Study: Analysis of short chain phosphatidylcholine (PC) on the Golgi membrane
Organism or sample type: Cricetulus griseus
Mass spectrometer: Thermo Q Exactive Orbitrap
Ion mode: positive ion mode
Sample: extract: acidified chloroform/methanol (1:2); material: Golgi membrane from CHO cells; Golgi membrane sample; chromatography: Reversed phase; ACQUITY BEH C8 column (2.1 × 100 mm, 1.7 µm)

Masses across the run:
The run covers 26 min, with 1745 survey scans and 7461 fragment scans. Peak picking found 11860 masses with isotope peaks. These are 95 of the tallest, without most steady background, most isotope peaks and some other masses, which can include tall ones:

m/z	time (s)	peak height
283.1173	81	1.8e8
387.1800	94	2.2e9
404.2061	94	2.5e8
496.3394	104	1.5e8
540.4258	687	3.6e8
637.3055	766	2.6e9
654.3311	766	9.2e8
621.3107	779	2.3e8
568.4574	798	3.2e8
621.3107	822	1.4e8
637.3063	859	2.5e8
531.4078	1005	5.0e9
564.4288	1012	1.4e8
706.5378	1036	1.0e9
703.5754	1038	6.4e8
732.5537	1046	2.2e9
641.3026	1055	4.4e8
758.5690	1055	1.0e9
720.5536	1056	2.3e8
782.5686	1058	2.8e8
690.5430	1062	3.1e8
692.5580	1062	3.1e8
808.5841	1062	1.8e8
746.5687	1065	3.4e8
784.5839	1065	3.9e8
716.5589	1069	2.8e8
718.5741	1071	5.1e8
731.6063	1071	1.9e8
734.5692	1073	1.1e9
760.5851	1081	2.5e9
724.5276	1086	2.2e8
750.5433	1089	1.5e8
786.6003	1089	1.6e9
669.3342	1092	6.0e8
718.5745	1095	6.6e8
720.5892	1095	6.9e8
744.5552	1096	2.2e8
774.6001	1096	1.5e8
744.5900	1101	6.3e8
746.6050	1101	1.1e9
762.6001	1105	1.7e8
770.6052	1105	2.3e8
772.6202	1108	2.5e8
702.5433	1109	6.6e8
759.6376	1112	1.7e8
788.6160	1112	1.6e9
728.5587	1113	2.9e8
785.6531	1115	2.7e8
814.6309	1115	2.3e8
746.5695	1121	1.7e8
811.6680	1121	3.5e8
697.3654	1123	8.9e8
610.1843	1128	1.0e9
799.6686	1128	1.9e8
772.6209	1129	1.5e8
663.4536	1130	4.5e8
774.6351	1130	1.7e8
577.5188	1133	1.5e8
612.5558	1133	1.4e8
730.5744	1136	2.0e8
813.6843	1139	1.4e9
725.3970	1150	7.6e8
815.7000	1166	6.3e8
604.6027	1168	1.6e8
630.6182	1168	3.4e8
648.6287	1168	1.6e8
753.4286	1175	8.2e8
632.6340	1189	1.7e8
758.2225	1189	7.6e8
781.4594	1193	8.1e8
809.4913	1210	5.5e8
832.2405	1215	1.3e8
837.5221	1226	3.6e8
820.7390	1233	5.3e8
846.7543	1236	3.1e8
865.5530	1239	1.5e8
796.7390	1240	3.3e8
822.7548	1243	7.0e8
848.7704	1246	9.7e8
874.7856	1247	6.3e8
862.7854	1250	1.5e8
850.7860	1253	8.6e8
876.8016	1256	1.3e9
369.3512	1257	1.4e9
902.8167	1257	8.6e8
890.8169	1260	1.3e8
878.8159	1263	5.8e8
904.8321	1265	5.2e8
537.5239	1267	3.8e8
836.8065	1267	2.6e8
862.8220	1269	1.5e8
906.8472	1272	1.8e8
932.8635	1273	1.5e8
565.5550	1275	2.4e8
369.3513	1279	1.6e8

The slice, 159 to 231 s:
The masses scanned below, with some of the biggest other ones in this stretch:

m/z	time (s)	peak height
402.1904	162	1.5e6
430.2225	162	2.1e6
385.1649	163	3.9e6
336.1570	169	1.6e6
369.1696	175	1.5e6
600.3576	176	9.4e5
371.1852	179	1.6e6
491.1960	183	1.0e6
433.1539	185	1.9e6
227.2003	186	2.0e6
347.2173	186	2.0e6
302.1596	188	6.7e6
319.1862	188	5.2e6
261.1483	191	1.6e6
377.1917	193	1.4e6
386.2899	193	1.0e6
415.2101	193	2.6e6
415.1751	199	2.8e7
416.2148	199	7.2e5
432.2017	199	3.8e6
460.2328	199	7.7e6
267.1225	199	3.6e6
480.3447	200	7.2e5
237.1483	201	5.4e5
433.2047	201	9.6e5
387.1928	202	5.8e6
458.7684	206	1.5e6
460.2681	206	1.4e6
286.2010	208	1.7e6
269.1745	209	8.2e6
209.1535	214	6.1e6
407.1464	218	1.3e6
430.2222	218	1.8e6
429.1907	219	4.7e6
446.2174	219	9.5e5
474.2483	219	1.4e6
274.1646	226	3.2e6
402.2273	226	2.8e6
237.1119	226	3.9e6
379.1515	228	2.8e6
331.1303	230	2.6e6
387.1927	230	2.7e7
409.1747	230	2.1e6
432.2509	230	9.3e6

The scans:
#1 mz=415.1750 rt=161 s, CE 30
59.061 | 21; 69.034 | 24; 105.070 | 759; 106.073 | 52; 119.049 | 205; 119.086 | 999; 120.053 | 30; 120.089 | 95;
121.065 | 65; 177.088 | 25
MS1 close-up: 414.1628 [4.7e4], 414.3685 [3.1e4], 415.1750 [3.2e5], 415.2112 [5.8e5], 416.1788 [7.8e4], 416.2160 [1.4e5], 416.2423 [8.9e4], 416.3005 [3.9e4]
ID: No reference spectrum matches. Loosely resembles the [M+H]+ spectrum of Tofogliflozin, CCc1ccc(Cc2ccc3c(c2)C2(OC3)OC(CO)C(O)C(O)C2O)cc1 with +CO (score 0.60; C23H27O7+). No confident formula. Fragments with one fitting formula: 121.065 C8H9O+, 119.086 C9H11+, 105.070 C8H9+. The spectrum may be mixed.

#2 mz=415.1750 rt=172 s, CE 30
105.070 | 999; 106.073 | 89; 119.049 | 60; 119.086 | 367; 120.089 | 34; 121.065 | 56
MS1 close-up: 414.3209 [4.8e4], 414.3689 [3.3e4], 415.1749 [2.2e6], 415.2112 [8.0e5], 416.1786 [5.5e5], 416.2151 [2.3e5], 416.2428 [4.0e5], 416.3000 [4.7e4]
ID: Assigned ions: 121.065 C8H9O+, 119.086 C9H11+, 119.049 C8H7O+, 105.070 C8H9+. Best formula C23H26O7 as [M+H]+; not identified further.

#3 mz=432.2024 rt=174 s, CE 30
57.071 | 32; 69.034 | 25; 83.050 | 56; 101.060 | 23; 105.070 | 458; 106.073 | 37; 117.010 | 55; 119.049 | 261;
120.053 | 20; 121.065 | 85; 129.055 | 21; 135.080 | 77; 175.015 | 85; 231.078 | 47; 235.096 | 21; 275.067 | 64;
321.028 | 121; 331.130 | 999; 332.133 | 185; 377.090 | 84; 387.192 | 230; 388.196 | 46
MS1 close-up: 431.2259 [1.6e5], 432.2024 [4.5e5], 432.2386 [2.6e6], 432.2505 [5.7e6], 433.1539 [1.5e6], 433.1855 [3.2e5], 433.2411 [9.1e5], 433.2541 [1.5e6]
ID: Comes out with scan 2, and the two masses fit one molecule, C23H26O7, as [M+H]+ there and [M+NH4]+ here. Going by this scan only: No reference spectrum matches. No confident formula. Fragments with one fitting formula: 121.065 C8H9O+, 105.070 C8H9+, 83.050 C5H7O+. The spectrum may be mixed.

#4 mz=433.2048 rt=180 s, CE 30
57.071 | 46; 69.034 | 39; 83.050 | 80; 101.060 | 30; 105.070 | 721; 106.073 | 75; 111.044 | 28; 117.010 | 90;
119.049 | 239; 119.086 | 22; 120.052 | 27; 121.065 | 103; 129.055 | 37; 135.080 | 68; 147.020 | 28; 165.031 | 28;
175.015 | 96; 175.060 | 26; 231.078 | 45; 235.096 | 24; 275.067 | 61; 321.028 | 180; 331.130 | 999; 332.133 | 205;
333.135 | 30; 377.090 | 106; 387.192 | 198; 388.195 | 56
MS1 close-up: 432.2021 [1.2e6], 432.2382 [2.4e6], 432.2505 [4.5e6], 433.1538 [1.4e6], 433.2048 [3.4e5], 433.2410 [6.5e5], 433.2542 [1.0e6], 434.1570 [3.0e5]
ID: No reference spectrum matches. No confident formula. Fragments with one fitting formula: 121.065 C8H9O+, 105.070 C8H9+, 83.050 C5H7O+. The spectrum may be mixed.

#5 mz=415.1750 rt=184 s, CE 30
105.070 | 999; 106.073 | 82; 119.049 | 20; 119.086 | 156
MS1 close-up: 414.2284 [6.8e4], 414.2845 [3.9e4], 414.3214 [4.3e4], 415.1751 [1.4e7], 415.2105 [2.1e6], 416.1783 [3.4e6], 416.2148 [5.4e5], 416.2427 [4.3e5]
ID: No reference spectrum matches. No confident formula. Fragments with one fitting formula: 119.086 C9H11+, 105.070 C8H9+.

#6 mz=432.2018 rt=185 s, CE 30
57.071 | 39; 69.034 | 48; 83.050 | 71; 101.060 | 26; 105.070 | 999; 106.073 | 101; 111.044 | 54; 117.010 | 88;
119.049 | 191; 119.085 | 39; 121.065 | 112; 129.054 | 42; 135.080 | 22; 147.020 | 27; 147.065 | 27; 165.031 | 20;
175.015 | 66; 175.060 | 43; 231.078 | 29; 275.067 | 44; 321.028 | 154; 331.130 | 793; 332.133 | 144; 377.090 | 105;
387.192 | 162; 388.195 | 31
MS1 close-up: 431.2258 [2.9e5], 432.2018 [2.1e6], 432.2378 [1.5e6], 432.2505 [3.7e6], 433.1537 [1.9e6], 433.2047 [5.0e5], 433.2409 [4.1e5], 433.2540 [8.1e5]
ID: This mass peaks at the same time as that of scan 2, and together they fit one molecule, C23H26O7, as [M+H]+ there and [M+NH4]+ here. Going by this scan only: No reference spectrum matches. No confident formula. Fragments with one fitting formula: 121.065 C8H9O+, 111.044 C6H7O2+, 105.070 C8H9+, 83.050 C5H7O+. The spectrum may be mixed.

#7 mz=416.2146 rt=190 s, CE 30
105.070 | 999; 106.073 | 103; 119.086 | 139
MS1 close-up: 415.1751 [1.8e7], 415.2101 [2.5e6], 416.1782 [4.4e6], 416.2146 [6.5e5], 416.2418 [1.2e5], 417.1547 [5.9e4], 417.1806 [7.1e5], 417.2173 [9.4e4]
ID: Likely formula C24H30O6 ([M+H]+, ion C24H31O6+). What was isolated is the M+1 isotope of that ion. Confidence 0.71. The spectrum may be mixed.

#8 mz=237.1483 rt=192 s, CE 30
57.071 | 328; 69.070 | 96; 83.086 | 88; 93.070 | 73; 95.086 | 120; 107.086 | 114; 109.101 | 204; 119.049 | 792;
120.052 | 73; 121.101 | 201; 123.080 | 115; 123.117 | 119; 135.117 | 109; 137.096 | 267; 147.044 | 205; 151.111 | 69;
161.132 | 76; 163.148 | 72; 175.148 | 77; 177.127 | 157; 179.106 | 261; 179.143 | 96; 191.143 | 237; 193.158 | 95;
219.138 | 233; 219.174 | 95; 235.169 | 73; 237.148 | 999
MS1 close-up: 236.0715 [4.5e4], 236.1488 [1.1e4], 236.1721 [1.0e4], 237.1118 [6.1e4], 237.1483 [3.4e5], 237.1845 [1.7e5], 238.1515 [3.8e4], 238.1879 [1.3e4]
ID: Likely formula C14H20O3 ([M+H]+, ion C14H21O3+). Confidence 0.84.

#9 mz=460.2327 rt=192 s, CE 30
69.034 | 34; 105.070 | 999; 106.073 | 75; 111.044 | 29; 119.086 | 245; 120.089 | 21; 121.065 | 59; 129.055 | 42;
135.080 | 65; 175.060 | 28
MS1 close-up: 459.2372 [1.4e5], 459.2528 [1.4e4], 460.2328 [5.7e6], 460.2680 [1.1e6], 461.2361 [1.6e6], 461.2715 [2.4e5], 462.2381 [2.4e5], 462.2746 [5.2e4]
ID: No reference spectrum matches. No confident formula. Fragments with one fitting formula: 121.065 C8H9O+, 119.086 C9H11+, 105.070 C8H9+.

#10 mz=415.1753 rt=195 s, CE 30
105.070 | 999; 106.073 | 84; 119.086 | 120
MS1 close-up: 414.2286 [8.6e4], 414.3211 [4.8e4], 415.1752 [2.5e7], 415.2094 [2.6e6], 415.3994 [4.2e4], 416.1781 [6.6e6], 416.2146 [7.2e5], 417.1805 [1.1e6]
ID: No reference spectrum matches. No confident formula. Fragments with one fitting formula: 119.086 C9H11+, 105.070 C8H9+.

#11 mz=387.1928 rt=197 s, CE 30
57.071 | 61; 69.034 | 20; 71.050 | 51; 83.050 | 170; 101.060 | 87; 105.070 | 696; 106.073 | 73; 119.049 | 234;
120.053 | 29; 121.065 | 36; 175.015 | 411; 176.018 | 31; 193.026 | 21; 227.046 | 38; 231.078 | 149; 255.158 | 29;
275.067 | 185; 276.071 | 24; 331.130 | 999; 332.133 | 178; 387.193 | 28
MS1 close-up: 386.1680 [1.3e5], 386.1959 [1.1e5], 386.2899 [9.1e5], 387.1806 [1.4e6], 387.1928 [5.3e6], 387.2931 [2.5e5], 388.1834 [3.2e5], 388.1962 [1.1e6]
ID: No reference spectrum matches. No confident formula. Fragments with one fitting formula: 105.070 C8H9+, 101.060 C5H9O2+, 83.050 C5H7O+, 71.050 C4H7O+.

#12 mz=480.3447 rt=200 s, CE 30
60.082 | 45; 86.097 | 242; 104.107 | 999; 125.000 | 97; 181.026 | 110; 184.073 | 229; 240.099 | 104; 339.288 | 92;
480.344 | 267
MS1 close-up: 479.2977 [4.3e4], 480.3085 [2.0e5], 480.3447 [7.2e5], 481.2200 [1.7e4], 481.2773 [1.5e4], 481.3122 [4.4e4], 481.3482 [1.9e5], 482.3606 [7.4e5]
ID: Peaks explained: 184.073 C5H15NO4P+, 104.107 C5H14NO+, 86.097 C5H12N+. Likely formula C24H50NO6P ([M+H]+, ion C24H51NO6P+). Confidence 0.96. Class: Glycerophospholipids.

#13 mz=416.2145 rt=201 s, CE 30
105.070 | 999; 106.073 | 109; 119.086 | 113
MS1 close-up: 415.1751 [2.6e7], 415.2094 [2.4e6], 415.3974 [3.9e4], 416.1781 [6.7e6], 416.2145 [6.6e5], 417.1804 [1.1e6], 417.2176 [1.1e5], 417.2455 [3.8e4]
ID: Likely formula C24H30O6 ([M+H]+, ion C24H31O6+). What was isolated is the M+1 isotope of that ion. Confidence 0.71. The spectrum may be mixed.

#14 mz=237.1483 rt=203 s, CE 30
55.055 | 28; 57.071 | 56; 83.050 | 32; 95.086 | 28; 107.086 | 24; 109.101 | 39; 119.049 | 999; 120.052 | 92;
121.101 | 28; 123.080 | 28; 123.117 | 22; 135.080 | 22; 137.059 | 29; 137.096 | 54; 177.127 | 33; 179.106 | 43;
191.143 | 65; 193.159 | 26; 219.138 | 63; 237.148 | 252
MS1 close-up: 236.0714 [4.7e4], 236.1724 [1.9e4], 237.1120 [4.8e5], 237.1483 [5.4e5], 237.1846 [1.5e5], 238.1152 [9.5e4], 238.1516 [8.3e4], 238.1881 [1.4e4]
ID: Likely formula C14H20O3 ([M+H]+, ion C14H21O3+). Confidence 0.90.

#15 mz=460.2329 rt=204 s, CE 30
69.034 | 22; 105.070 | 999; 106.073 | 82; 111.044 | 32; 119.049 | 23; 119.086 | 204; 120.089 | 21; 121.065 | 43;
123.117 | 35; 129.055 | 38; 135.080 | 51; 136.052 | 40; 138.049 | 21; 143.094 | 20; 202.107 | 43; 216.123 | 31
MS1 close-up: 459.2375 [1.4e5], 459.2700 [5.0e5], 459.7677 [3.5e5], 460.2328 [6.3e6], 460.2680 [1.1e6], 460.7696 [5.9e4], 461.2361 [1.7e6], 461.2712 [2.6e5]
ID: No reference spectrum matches. No confident formula. Fragments with one fitting formula: 135.080 C9H11O+, 119.086 C9H11+, 105.070 C8H9+.

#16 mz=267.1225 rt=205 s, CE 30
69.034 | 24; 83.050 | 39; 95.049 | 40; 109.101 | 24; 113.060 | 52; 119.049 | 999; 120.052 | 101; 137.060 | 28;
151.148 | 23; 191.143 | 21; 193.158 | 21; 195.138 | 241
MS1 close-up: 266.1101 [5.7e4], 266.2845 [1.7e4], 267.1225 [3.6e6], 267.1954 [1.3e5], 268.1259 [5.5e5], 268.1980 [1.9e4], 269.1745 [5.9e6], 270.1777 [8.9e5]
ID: Fragments: 195.138 C12H19O2+, 119.049 C8H7O+, 113.060 C6H9O2+. Ion formula C14H19O5+; adduct and structure open. Confidence 0.99. Class: Benzene and substituted derivatives.

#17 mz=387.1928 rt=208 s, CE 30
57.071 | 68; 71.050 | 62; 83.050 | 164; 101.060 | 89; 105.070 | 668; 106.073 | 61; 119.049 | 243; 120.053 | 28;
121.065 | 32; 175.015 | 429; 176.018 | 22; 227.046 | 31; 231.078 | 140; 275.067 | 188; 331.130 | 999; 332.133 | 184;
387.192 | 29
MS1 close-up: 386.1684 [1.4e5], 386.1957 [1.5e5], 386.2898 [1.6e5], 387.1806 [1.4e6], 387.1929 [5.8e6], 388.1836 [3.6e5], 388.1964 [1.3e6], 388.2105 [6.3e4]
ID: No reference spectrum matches. No confident formula. Fragments with one fitting formula: 105.070 C8H9+, 101.060 C5H9O2+, 83.050 C5H7O+, 71.050 C4H7O+.

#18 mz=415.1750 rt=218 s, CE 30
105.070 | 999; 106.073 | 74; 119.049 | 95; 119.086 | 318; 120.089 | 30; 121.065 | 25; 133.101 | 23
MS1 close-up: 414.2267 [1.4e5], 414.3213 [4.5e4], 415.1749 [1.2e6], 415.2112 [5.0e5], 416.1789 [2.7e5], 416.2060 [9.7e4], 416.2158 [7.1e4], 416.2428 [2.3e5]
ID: Peaks explained: 119.086 C9H11+, 105.070 C8H9+. Level 4: C23H26O7 | [M+H]+.

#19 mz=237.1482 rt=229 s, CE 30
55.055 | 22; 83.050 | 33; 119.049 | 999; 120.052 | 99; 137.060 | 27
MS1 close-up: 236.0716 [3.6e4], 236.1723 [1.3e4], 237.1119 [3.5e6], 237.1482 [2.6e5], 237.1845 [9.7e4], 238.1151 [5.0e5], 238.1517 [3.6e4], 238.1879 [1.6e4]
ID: Likely formula C14H20O3 ([M+H]+, ion C14H21O3+). Confidence 0.94.

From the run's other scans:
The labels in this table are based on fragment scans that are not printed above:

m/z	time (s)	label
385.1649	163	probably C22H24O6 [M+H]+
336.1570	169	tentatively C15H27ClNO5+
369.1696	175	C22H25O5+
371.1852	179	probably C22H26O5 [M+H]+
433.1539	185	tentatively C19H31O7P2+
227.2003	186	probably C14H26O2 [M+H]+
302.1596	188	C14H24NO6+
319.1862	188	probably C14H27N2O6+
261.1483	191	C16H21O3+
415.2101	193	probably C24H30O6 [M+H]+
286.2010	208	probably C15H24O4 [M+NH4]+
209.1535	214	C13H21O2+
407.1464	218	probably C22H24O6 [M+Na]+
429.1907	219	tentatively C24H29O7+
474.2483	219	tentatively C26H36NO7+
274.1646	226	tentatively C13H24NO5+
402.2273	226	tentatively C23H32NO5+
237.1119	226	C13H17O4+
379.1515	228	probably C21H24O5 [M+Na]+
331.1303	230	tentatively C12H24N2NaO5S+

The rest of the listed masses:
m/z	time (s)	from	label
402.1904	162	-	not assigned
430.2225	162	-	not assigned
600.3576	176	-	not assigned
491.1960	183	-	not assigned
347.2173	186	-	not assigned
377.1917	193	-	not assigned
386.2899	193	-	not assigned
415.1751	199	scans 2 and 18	probably C23H26O7 [M+H]+
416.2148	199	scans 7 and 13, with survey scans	probably an isotope peak of 415.2101
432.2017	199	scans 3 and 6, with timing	probably [M+NH4]+ of the molecule that gives 415.1751 (C23H26O7)
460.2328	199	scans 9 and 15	not assigned
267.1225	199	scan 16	C14H19O5+
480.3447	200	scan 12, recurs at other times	probably C24H50NO6P [M+H]+ (perhaps background, or a peak's tail)
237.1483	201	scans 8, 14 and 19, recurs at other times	probably C14H20O3 [M+H]+ (perhaps background, or a peak's tail)
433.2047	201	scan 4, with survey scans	probably an isotope peak of 432.2017
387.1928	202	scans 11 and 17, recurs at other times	not assigned (perhaps background, or a peak's tail)
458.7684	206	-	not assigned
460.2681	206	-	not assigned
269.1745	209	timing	probably [M+H]+ of the molecule that gives 286.2010 (C15H24O4)
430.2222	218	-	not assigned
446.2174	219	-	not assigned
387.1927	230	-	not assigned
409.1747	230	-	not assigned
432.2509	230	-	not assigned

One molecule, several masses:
- At 199 s, 2 masses probably come from one molecule, C23H26O7: 415.1751 [M+H]+ and 432.2017 [M+NH4]+.
- At 208 s, 2 masses probably come from one molecule, C15H24O4: 286.2010 [M+NH4]+ and 269.1745 [M+H]+.